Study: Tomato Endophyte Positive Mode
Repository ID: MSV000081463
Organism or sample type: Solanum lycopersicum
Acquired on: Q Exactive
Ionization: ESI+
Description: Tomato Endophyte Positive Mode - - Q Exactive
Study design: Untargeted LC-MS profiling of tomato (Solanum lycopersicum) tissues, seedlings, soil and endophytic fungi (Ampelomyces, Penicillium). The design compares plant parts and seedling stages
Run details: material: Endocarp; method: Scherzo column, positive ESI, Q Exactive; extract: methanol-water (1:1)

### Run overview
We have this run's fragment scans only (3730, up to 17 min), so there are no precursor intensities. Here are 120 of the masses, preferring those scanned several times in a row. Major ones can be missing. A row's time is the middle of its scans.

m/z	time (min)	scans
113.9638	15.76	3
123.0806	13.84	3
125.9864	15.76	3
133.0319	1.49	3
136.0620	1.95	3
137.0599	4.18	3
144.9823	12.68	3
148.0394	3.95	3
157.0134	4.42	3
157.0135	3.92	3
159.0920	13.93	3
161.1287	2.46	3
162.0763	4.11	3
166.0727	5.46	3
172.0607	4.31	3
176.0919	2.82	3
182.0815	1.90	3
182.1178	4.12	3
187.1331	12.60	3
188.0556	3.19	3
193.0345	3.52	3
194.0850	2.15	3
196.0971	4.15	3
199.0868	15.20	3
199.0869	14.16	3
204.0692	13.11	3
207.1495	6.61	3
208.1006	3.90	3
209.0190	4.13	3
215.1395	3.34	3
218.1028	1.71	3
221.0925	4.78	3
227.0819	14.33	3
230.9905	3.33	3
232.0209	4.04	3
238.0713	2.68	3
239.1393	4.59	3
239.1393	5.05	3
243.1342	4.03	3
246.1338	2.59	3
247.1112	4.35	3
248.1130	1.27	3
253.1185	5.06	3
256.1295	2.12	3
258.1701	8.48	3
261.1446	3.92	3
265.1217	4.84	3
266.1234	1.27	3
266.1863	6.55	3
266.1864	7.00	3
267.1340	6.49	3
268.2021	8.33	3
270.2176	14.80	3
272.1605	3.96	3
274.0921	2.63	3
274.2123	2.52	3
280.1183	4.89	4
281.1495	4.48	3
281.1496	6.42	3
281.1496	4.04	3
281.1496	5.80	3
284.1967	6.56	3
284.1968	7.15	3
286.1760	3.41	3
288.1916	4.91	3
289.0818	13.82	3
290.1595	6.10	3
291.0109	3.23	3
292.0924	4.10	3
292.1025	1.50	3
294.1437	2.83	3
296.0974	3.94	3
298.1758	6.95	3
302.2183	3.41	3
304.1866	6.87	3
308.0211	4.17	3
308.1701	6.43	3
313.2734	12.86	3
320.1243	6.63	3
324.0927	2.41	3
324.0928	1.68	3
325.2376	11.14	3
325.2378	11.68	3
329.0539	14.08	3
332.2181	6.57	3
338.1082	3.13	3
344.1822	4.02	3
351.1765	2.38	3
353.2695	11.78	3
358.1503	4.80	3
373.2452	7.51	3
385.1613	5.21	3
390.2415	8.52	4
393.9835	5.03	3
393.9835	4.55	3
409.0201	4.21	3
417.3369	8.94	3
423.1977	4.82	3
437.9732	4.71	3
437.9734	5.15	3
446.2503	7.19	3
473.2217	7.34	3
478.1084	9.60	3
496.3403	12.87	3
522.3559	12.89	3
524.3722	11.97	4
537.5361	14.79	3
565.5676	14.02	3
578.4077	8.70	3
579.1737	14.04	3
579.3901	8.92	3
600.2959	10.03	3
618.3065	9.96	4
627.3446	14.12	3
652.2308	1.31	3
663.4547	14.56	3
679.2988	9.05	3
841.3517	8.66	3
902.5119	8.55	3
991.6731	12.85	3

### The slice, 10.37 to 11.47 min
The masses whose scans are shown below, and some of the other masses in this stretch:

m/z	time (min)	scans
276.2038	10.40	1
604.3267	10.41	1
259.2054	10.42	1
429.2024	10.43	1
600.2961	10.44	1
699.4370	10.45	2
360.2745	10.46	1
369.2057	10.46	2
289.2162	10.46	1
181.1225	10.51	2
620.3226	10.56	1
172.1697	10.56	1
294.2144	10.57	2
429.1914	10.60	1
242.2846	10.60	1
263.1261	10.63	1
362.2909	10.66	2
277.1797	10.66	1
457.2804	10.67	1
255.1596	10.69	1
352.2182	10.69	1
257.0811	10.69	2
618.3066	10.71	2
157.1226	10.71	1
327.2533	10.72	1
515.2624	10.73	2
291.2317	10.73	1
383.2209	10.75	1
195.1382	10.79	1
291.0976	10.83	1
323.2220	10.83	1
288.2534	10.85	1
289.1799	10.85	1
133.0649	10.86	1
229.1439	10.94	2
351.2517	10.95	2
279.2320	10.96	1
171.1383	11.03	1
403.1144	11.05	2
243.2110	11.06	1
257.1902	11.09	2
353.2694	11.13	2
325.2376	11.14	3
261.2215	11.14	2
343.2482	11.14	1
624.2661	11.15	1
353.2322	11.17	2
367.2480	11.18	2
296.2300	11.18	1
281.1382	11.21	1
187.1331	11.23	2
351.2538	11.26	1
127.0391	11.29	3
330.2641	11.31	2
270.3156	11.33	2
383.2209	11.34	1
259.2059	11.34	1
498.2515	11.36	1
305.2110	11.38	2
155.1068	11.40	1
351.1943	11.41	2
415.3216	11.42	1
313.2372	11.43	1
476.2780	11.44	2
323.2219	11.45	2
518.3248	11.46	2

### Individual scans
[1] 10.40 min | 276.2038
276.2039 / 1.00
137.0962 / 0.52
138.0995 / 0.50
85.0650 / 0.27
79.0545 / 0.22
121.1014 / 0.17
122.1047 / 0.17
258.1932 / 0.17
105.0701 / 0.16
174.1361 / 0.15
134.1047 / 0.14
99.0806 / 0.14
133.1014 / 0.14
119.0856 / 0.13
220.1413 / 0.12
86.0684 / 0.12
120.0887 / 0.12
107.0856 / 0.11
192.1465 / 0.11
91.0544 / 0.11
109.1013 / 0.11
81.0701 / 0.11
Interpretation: Tentative composition C18H27O2+. What was isolated is the M+1 isotope of that ion.

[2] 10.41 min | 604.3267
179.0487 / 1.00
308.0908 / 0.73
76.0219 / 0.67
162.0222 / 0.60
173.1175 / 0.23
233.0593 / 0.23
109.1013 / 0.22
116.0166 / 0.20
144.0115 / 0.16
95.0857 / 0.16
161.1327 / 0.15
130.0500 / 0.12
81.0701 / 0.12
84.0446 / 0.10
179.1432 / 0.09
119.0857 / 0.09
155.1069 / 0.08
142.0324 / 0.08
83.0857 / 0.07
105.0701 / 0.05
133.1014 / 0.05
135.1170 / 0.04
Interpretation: Tentative composition C28H50N3O9S+. Confidence 0.69. Class: Carboxylic acids and derivatives.
Assigned peaks:
  308.0908 C10H18N3O6S+
  179.1432 C12H19O+
  173.1175 C9H17O3+
  162.0222 C5H8NO3S+
  161.1327 C12H17+
  155.1069 C9H15O2+
  144.0115 C5H6NO2S+
  142.0324 C6H8NOS+
  135.1170 C10H15+
  133.1014 C10H13+
  130.0500 C5H8NO3+
  119.0857 C9H11+
  116.0166 C4H6NOS+
  109.1013 C8H13+
  105.0701 C8H9+
  95.0857 C7H11+
  84.0446 C4H6NO+
  83.0857 C6H11+
  81.0701 C6H9+
  76.0219 C2H6NS+

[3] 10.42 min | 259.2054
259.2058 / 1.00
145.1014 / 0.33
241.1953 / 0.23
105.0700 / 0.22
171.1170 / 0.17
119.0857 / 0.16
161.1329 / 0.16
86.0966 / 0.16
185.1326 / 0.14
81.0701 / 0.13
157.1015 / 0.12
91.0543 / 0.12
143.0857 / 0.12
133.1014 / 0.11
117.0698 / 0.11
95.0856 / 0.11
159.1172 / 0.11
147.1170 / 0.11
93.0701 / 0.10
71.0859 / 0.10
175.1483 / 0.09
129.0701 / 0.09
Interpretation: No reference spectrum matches. Formula: undetermined. Mass differences fit H2O to 241.1953. Small ions: 171.1170 C13H15+, 161.1329 C12H17+, 159.1172 C12H15+, 157.1015 C12H13+, 147.1170 C11H15+, 145.1014 C11H13+, 143.0857 C11H11+, 133.1014 C10H13+, 129.0701 C10H9+, 119.0857 C9H11+, 117.0698 C9H9+, 105.0700 C8H9+, 95.0856 C7H11+, 93.0701 C7H9+, 91.0543 C7H7+, 81.0701 C6H9+, 71.0859 C5H11+. Often a marker: 91.0543 (benzyl or tropylium); isomers are possible.

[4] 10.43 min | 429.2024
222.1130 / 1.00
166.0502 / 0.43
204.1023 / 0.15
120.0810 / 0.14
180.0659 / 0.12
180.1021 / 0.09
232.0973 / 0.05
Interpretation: Likely formula C23H28N2O6 ([M+H]+, ion C23H29N2O6+). Confidence 0.99.
Assigned peaks:
  232.0973 C13H14NO3+ loss of C10H15NO3
  222.1130 C12H16NO3+
  204.1023 C12H14NO2+
  180.1021 C10H14NO2+
  180.0659 C9H10NO3+
  166.0502 C8H8NO3+
  120.0810 C8H10N+

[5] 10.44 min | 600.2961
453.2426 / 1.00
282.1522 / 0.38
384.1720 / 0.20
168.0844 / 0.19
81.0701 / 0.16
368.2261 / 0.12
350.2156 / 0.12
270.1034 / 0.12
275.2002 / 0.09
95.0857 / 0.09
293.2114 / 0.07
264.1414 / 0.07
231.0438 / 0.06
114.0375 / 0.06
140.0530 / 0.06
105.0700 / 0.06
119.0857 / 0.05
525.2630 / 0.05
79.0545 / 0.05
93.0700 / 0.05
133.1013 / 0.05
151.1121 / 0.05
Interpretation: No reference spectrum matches. Formula candidates: C28H46N3O9S+ 0.22. Small ions: 119.0857 C9H11+, 105.0700 C8H9+, 95.0857 C7H11+, 81.0701 C6H9+, 79.0545 C6H7+.

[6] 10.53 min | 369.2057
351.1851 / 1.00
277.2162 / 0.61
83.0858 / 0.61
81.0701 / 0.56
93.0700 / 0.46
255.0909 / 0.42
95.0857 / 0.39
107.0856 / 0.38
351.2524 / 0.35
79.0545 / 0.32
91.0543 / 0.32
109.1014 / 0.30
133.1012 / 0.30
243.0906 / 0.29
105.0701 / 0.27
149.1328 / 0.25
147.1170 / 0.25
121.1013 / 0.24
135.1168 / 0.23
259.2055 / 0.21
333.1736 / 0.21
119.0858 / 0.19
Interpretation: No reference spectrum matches. Formula: undetermined. Small ions: 149.1328 C11H17+, 147.1170 C11H15+, 135.1168 C10H15+, 133.1012 C10H13+, 121.1013 C9H13+, 119.0858 C9H11+, 109.1014 C8H13+, 107.0856 C8H11+, 105.0701 C8H9+, 95.0857 C7H11+, 93.0700 C7H9+, 91.0543 C7H7+, 83.0858 C6H11+, 81.0701 C6H9+, 79.0545 C6H7+. Often a marker: 91.0543 (benzyl or tropylium); isomers are possible.

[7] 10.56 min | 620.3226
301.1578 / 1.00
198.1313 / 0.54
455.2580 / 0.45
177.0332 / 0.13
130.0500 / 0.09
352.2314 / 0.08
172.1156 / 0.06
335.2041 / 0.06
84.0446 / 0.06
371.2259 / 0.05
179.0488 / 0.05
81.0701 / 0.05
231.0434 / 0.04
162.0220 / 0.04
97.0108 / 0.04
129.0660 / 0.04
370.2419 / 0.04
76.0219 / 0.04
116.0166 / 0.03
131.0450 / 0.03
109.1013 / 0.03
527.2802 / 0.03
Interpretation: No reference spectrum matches. Formula: undetermined. Small ions: 130.0500 C5H8NO3+, 84.0446 C4H6NO+.

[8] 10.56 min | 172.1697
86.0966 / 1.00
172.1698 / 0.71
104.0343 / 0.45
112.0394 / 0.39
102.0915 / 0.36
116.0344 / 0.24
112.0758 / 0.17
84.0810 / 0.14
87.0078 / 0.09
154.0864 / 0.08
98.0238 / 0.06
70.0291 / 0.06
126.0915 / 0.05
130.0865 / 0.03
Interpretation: Likely formula C10H21NO ([M+H]+, ion C10H22NO+). Confidence 0.93.
Assigned peaks:
  172.1698 C10H22NO+ (precursor)
  102.0915 C5H12NO+ loss of C5H10
  86.0966 C5H12N+ loss of C5H10O
  84.0810 C5H10N+ loss of C5H12O

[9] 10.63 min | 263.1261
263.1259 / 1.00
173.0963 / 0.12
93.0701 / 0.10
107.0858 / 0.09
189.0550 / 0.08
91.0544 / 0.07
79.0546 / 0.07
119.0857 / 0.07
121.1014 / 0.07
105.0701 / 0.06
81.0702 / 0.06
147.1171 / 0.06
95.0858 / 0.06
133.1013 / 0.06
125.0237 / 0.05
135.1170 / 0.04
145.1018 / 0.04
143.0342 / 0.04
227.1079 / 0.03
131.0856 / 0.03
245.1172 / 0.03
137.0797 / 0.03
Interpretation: Composition C13H20NaO4+; not identified further. This ion alone may not settle the call. Confidence 0.98.
Assigned peaks:
  263.1259 C13H20NaO4+ (precursor)
  173.0963 C12H13O+
  147.1171 C11H15+ loss of C2H5NaO4
  145.1018 C11H13+
  143.0342 C6H7O4+ loss of C7H13Na
  135.1170 C10H15+ loss of C3H5NaO4
  133.1013 C10H13+ loss of C3H7NaO4
  131.0856 C10H11+
  125.0237 C6H5O3+ loss of C7H15NaO
  121.1014 C9H13+ loss of C4H7NaO4
  119.0857 C9H11+ loss of C4H9NaO4
  107.0858 C8H11+ loss of C5H9NaO4
  105.0701 C8H9+ loss of C5H11NaO4
  95.0858 C7H11+ loss of C6H9NaO4
  93.0701 C7H9+ loss of C6H11NaO4
  91.0544 C7H7+ loss of C6H13NaO4
  81.0702 C6H9+ loss of C7H11NaO4
  79.0546 C6H7+ loss of C7H13NaO4

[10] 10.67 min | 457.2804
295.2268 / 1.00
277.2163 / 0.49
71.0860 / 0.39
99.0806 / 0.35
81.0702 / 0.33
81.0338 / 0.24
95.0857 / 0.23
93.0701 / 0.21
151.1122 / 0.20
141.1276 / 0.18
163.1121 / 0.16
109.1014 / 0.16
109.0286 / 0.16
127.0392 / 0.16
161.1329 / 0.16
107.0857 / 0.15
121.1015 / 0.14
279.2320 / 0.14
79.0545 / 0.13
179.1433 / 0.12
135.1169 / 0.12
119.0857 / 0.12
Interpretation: Composition C24H41O8+; not identified further. Confidence 0.93.
Assigned peaks:
  295.2268 C18H31O3+ loss of C6H10O5
  279.2320 C18H31O2+ loss of C6H10O6
  277.2163 C18H29O2+ loss of C6H12O6
  179.1433 C12H19O+
  163.1121 C11H15O+
  161.1329 C12H17+
  151.1122 C10H15O+
  141.1276 C9H17O+
  135.1169 C10H15+
  127.0392 C6H7O3+
  121.1015 C9H13+
  119.0857 C9H11+
  109.1014 C8H13+
  109.0286 C6H5O2+
  107.0857 C8H11+
  99.0806 C6H11O+
  95.0857 C7H11+
  93.0701 C7H9+
  81.0702 C6H9+
  81.0338 C5H5O+
  79.0545 C6H7+
  71.0860 C5H11+

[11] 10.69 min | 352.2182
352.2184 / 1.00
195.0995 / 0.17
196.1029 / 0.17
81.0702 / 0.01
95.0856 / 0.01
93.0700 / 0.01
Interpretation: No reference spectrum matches. Formula: undetermined. Small ions: 95.0856 C7H11+, 81.0702 C6H9+.

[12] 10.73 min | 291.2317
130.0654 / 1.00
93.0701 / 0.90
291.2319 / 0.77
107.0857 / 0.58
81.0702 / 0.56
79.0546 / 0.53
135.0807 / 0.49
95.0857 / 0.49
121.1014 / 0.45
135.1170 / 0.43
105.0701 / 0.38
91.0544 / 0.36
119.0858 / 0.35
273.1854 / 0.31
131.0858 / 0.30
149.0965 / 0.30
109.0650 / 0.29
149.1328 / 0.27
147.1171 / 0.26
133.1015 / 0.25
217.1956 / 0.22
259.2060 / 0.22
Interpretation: Composition C19H31O2+; not identified further. Confidence 1.00.
Assigned peaks:
  291.2319 C19H31O2+ (precursor)
  259.2060 C18H27O+ loss of CH4O
  217.1956 C16H25+ loss of C3H6O2
  149.1328 C11H17+ loss of C8H14O2
  149.0965 C10H13O+ loss of C9H18O
  147.1171 C11H15+ loss of C8H16O2
  135.1170 C10H15+ loss of C9H16O2
  135.0807 C9H11O+ loss of C10H20O
  133.1015 C10H13+ loss of C9H18O2
  131.0858 C10H11+ loss of C9H20O2
  121.1014 C9H13+ loss of C10H18O2
  119.0858 C9H11+ loss of C10H20O2
  109.0650 C7H9O+ loss of C12H22O
  107.0857 C8H11+ loss of C11H20O2
  105.0701 C8H9+ loss of C11H22O2
  95.0857 C7H11+ loss of C12H20O2
  93.0701 C7H9+ loss of C12H22O2
  91.0544 C7H7+
  81.0702 C6H9+
  79.0546 C6H7+

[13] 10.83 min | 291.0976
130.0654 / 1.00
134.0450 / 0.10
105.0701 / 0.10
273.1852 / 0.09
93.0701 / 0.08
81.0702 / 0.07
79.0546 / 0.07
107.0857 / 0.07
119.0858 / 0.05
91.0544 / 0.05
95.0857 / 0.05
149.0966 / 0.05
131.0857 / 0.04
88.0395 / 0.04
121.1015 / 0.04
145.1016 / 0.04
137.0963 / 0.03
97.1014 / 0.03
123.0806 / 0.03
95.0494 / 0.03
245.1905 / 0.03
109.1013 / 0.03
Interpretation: Indole-3-acetyl-L-aspartic acid, O=C(O)CC(NC(=O)Cc1c[nH]c2ccccc12)C(=O)O; C14H14N2O5, [M+H]+. No standard was run. Confidence 0.91.
Assigned peaks:
  149.0966 C10H13O+ loss of C4H2N2O4
  134.0450 C4H8NO4+ (piece *NC(CC(=O)O)C(=O)O)
  130.0654 C9H8N+ indolylmethyl (quinolinium)
  119.0858 C9H11+ loss of C5H4N2O5
  107.0857 C8H11+ loss of C6H4N2O5
  105.0701 C8H9+ loss of C6H6N2O5
  95.0857 C7H11+ loss of C7H4N2O5
  93.0701 C7H9+ loss of C7H6N2O5
  91.0544 C7H7+
  81.0702 C6H9+
  79.0546 C6H7+
Ranked candidates for C14H14N2O5 [M+H]+:
  Indole-3-acetyl-L-aspartic acid, O=C(O)CC(NC(=O)Cc1c[nH]c2ccccc12)C(=O)O: 91%
  other: 9%

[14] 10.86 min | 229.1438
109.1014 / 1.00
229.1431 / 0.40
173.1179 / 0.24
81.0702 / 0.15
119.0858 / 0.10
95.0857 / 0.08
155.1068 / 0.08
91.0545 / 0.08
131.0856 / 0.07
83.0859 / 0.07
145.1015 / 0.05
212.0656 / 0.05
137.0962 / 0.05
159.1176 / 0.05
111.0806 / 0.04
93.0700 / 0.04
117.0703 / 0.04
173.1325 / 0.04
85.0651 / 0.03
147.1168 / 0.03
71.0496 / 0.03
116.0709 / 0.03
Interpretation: Likely formula C12H20O4 ([M+H]+, ion C12H21O4+). Confidence 0.90.
Assigned peaks:
  229.1431 C12H21O4+ (precursor)
  173.1179 C9H17O3+ loss of C3H4O
  155.1068 C9H15O2+ loss of C3H6O2
  145.1015 C11H13+
  137.0962 C9H13O+ loss of C3H8O3
  131.0856 C10H11+
  119.0858 C9H11+
  111.0806 C7H11O+ loss of C5H10O3
  109.1014 C8H13+ loss of C4H8O4
  95.0857 C7H11+ loss of C5H10O4
  93.0700 C7H9+ loss of C5H12O4
  91.0545 C7H7+
  83.0859 C6H11+ loss of C6H10O4
  81.0702 C6H9+ loss of C6H12O4

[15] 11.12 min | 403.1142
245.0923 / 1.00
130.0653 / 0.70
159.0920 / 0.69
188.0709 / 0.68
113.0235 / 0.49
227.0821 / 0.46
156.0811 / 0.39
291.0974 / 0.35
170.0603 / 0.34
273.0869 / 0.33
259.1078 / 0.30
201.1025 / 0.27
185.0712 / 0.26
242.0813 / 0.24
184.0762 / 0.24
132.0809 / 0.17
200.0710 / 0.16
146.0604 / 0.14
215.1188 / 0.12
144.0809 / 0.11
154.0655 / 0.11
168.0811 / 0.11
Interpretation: Likely formula C19H18N2O8 ([M+H]+, ion C19H19N2O8+). Confidence 0.98.
Assigned peaks:
  291.0974 C14H15N2O5+ loss of C5H4O3
  273.0869 C14H13N2O4+ loss of C5H6O4
  259.1078 C14H15N2O3+ loss of C5H4O5
  245.0923 C13H13N2O3+ loss of C6H6O5
  242.0813 C14H12NO3+ loss of C5H7NO5
  227.0821 C13H11N2O2+ loss of C6H8O6
  215.1188 C13H15N2O+ loss of C6H4O7
  201.1025 C12H13N2O+
  200.0710 C12H10NO2+
  188.0709 C11H10NO2+
  185.0712 C11H9N2O+
  184.0762 C12H10NO+
  170.0603 C11H8NO+
  168.0811 C12H10N+
  159.0920 C10H11N2+
  156.0811 C11H10N+
  154.0655 C11H8N+
  146.0604 C9H8NO+
  144.0809 C10H10N+
  132.0809 C9H10N+
  130.0653 C9H8N+
  113.0235 C5H5O3+

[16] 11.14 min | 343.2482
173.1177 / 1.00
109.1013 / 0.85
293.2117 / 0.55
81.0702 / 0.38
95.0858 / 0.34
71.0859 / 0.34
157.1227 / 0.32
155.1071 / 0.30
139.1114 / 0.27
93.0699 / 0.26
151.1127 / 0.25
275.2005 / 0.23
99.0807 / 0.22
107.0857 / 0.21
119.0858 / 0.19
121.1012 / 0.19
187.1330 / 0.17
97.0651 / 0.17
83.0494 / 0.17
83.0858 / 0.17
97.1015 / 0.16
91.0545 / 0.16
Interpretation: Likely formula C19H34O5 ([M+H]+, ion C19H35O5+). Confidence 0.85.
Assigned peaks:
  293.2117 C18H29O3+
  275.2005 C18H27O2+
  187.1330 C10H19O3+ loss of C9H16O2
  173.1177 C9H17O3+ loss of C10H18O2
  157.1227 C9H17O2+ loss of C10H18O3
  155.1071 C9H15O2+ loss of C10H20O3
  151.1127 C10H15O+ loss of C9H20O4
  139.1114 C9H15O+
  121.1012 C9H13+
  119.0858 C9H11+
  109.1013 C8H13+
  107.0857 C8H11+
  99.0807 C6H11O+
  97.1015 C7H13+
  97.0651 C6H9O+
  95.0858 C7H11+
  93.0699 C7H9+
  91.0545 C7H7+
  83.0858 C6H11+
  83.0494 C5H7O+
  81.0702 C6H9+
  71.0859 C5H11+

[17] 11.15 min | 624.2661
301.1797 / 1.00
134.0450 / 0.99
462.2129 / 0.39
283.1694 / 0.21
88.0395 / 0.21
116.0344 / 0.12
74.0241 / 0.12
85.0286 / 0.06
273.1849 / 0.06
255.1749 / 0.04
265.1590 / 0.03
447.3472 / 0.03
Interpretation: Tentative composition C30H42NO13+. Confidence 0.83.
Assigned peaks:
  462.2129 C24H32NO8+ loss of C6H10O5
  301.1797 C19H25O3+
  283.1694 C19H23O2+
  273.1849 C18H25O2+
  255.1749 C18H23O+
  134.0450 C4H8NO4+
  116.0344 C4H6NO3+
  88.0395 C3H6NO2+
  85.0286 C4H5O2+
  74.0241 C2H4NO2+

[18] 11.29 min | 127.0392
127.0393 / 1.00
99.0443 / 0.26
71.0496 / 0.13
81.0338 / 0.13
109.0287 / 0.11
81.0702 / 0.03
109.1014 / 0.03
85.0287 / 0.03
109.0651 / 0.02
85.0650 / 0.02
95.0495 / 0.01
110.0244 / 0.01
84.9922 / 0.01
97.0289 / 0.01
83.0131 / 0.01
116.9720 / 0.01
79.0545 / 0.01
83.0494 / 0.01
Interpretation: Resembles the [M+H]+ spectrum of 4-Methylcatechol (Cc1ccc(O)c(O)c1, m/z 125.0597); the precursor differs by +O -CH2. So [M+H]+ of C6H6O3. Treat the relationship as a lead only.
Assigned peaks:
  127.0393 C6H7O3+ (precursor)
  109.0287 C6H5O2+ loss of H2O
  99.0443 C5H7O2+ loss of CO
  97.0289 C5H5O2+ loss of CH2O
  85.0287 C4H5O2+ loss of C2H2O
  83.0494 C5H7O+ loss of CO2
  81.0338 C5H5O+ loss of CH2O2
  71.0496 C4H7O+ loss of C2O2

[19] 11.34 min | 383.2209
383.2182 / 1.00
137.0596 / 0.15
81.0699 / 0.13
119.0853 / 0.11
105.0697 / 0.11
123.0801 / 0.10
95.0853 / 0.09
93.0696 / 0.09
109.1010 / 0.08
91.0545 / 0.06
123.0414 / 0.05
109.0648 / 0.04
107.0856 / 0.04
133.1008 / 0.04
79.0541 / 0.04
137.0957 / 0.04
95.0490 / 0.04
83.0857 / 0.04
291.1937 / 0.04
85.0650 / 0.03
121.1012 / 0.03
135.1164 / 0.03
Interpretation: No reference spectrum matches. Formula: undetermined. Small ions: 135.1164 C10H15+, 133.1008 C10H13+, 121.1012 C9H13+, 119.0853 C9H11+, 109.1010 C8H13+, 109.0648 C7H9O+, 107.0856 C8H11+, 105.0697 C8H9+, 95.0853 C7H11+, 93.0696 C7H9+, 91.0545 C7H7+, 85.0650 C5H9O+, 83.0857 C6H11+, 81.0699 C6H9+, 79.0541 C6H7+. Often a marker: 91.0545 (benzyl or tropylium); isomers are possible.

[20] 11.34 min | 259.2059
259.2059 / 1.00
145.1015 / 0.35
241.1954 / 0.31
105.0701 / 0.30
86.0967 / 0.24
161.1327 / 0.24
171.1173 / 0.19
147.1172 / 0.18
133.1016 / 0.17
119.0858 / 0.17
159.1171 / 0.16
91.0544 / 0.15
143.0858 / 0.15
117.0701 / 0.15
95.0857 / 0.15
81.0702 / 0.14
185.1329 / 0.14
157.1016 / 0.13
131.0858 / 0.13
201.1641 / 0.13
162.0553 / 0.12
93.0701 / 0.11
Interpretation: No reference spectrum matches. Formula: undetermined. Mass differences fit H2O to 241.1954. Small ions: 171.1173 C13H15+, 161.1327 C12H17+, 159.1171 C12H15+, 157.1016 C12H13+, 147.1172 C11H15+, 145.1015 C11H13+, 143.0858 C11H11+, 133.1016 C10H13+, 131.0858 C10H11+, 119.0858 C9H11+, 117.0701 C9H9+, 105.0701 C8H9+, 95.0857 C7H11+, 93.0701 C7H9+, 91.0544 C7H7+, 81.0702 C6H9+. Often a marker: 91.0544 (benzyl or tropylium); isomers are possible.

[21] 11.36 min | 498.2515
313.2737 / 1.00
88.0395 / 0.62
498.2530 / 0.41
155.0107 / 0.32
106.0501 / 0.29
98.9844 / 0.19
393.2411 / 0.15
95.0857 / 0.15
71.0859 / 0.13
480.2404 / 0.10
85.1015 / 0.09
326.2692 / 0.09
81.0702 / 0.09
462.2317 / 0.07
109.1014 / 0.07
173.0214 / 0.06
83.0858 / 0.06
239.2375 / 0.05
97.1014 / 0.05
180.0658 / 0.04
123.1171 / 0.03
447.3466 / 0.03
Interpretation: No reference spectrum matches. Formula: undetermined. Mass differences fit H2O to 480.2404. Small ions: 109.1014 C8H13+, 106.0501 C3H8NO3+, 95.0857 C7H11+, 88.0395 C3H6NO2+, 85.1015 C6H13+, 83.0858 C6H11+, 81.0702 C6H9+, 71.0859 C5H11+.

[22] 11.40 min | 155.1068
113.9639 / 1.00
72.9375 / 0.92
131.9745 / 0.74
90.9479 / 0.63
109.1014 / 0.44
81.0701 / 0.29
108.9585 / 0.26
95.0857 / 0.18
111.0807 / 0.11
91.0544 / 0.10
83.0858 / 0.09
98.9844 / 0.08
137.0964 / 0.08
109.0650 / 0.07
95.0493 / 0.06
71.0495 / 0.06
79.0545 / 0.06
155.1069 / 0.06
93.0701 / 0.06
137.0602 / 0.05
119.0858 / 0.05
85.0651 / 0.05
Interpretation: Likely formula C9H14O2 ([M+H]+, ion C9H15O2+). Much of the strong signal is not assigned to this ion.

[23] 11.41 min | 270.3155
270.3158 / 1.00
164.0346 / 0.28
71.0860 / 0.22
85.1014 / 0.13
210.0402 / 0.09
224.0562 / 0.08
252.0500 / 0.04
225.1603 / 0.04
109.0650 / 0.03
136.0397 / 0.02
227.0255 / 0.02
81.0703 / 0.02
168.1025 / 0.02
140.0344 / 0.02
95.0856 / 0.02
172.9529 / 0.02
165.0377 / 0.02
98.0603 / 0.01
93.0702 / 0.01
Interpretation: Composition C18H40N+; not identified further.

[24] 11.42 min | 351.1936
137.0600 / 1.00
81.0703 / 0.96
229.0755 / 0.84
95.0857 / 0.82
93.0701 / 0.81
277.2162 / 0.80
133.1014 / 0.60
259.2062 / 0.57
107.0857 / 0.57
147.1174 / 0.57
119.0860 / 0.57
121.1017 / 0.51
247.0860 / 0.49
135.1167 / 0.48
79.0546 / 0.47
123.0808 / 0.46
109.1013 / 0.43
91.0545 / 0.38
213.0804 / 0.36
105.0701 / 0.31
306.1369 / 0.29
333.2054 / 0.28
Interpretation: Likely formula C18H32O4 ([M+K]+, ion C18H32KO4+). This ion alone may not settle the call. Confidence 0.84.
Assigned peaks:
  277.2162 C18H29O2+
  259.2062 C18H27O+
  147.1174 C11H15+
  137.0600 C8H9O2+
  135.1167 C10H15+
  133.1014 C10H13+
  123.0808 C8H11O+
  121.1017 C9H13+
  119.0860 C9H11+
  109.1013 C8H13+
  107.0857 C8H11+
  105.0701 C8H9+
  95.0857 C7H11+
  93.0701 C7H9+
  91.0545 C7H7+
  81.0703 C6H9+
  79.0546 C6H7+

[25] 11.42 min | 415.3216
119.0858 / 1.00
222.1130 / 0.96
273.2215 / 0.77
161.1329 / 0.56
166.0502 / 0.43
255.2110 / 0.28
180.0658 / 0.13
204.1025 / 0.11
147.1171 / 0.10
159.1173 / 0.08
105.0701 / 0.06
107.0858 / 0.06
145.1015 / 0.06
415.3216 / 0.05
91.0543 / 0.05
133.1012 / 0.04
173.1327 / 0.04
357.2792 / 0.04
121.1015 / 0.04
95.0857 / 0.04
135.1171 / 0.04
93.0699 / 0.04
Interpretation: Likely formula C27H42O3 ([M+H]+, ion C27H43O3+). Confidence 0.81.
Assigned peaks:
  415.3216 C27H43O3+ (precursor)
  273.2215 C19H29O+ loss of C8H14O2
  255.2110 C19H27+ loss of C8H16O3
  173.1327 C13H17+
  161.1329 C12H17+
  159.1173 C12H15+
  147.1171 C11H15+
  145.1015 C11H13+
  133.1012 C10H13+
  119.0858 C9H11+
  107.0858 C8H11+
  105.0701 C8H9+
  91.0543 C7H7+
Ranked candidates for C27H42O3 [M+H]+:
  CC1COC23OC4CC5C6CCC7CC(O)CCC7(C)C6CCC5(C)C4C2(C)C3C1: 10%
  CC1C=CC2(OC1)OC1CC3C4CCC5CC(O)CCC5(C)C4CCC3(C)C1C2C (in silico): 3%
  other: 87%

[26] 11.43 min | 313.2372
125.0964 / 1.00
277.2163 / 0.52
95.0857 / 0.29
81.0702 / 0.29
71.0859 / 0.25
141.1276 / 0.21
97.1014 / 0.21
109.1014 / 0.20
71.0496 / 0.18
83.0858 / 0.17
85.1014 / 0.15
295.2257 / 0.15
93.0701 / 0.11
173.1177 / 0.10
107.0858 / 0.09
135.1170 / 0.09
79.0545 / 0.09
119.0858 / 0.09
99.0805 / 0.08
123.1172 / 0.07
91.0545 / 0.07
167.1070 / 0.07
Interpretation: Composition C18H33O4+; not identified further. Confidence 1.00.
Assigned peaks:
  277.2163 C18H29O2+ loss of 2 H2O
  173.1177 C9H17O3+ loss of C9H16O
  167.1070 C10H15O2+ loss of C8H18O2
  141.1276 C9H17O+ loss of C9H16O3
  135.1170 C10H15+ loss of C8H18O4
  125.0964 C8H13O+ loss of C10H20O3
  123.1172 C9H15+ loss of C9H18O4
  119.0858 C9H11+
  109.1014 C8H13+
  107.0858 C8H11+
  99.0805 C6H11O+
  97.1014 C7H13+
  95.0857 C7H11+
  93.0701 C7H9+
  91.0545 C7H7+
  85.1014 C6H13+
  83.0858 C6H11+
  81.0702 C6H9+
  79.0545 C6H7+
  71.0859 C5H11+
  71.0496 C4H7O+

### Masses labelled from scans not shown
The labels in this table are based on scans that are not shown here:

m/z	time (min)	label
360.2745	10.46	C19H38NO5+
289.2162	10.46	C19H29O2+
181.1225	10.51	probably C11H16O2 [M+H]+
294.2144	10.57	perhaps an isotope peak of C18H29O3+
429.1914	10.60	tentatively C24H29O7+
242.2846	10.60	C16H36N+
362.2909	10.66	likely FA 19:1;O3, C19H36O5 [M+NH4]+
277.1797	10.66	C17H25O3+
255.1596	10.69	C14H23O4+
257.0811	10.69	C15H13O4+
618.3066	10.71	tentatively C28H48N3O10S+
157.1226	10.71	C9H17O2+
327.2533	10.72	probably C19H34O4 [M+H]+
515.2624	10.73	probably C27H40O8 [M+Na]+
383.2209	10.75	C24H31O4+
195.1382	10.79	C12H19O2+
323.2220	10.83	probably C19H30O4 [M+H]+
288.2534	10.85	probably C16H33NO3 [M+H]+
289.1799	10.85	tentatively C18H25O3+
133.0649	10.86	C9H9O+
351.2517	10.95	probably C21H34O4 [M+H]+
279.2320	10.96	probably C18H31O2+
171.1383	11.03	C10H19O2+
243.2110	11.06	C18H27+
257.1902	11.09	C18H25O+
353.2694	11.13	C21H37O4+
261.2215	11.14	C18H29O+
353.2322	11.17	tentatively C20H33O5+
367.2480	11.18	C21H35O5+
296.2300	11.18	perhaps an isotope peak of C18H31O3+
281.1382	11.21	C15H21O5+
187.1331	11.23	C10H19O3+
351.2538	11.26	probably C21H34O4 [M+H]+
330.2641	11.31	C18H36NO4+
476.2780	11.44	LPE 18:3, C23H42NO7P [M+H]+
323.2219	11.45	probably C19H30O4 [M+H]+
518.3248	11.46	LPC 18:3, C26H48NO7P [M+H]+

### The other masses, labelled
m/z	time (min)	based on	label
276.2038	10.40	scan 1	perhaps an isotope peak of C18H27O2+
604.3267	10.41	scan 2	tentatively C28H50N3O9S+
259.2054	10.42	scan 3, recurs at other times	unknown (perhaps background, or a peak's tail)
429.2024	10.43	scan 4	probably C23H28N2O6 [M+H]+
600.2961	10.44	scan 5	unknown
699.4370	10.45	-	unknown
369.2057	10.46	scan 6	unknown
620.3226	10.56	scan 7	unknown
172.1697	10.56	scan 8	probably C10H21NO [M+H]+
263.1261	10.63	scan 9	probably C13H20NaO4+
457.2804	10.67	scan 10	C24H41O8+
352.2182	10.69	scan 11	unknown
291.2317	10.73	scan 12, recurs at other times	C19H31O2+ (perhaps background, or a peak's tail)
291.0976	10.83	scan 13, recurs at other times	Indole-3-acetyl-L-aspartic acid, C14H14N2O5 [M+H]+ (perhaps background, or a peak's tail)
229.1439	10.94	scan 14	probably C12H20O4 [M+H]+
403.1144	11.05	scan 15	probably C19H18N2O8 [M+H]+
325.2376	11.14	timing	probably [M+H-H2O]+ of the molecule that gives 343.2482 (C19H34O5)
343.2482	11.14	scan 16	probably C19H34O5 [M+H]+
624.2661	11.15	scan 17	tentatively C30H42NO13+
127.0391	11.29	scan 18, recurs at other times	probably C6H6O3 [M+H]+ (perhaps background, or a peak's tail)
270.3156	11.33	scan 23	probably C18H40N+
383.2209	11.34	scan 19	unknown
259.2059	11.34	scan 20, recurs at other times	unknown (perhaps background, or a peak's tail)
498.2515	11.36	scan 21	unknown
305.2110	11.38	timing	probably [M+H-H2O]+ of the molecule that gives 323.2219 (C19H30O4)
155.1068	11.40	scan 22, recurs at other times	probably C9H14O2 [M+H]+ (the spectrum may be mixed) (perhaps background, or a peak's tail)
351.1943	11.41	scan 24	probably C18H32O4 [M+K]+
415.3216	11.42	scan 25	probably C27H42O3 [M+H]+
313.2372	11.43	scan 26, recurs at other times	C18H33O4+ (perhaps background, or a peak's tail)

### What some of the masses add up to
- At 11.14 min, 2 masses probably come from one molecule, C19H34O5: 343.2482 [M+H]+ and 325.2376 [M+H-H2O]+.
- At 11.45 min, 2 masses probably come from one molecule, C19H30O4: 323.2219 [M+H]+ and 305.2110 [M+H-H2O]+.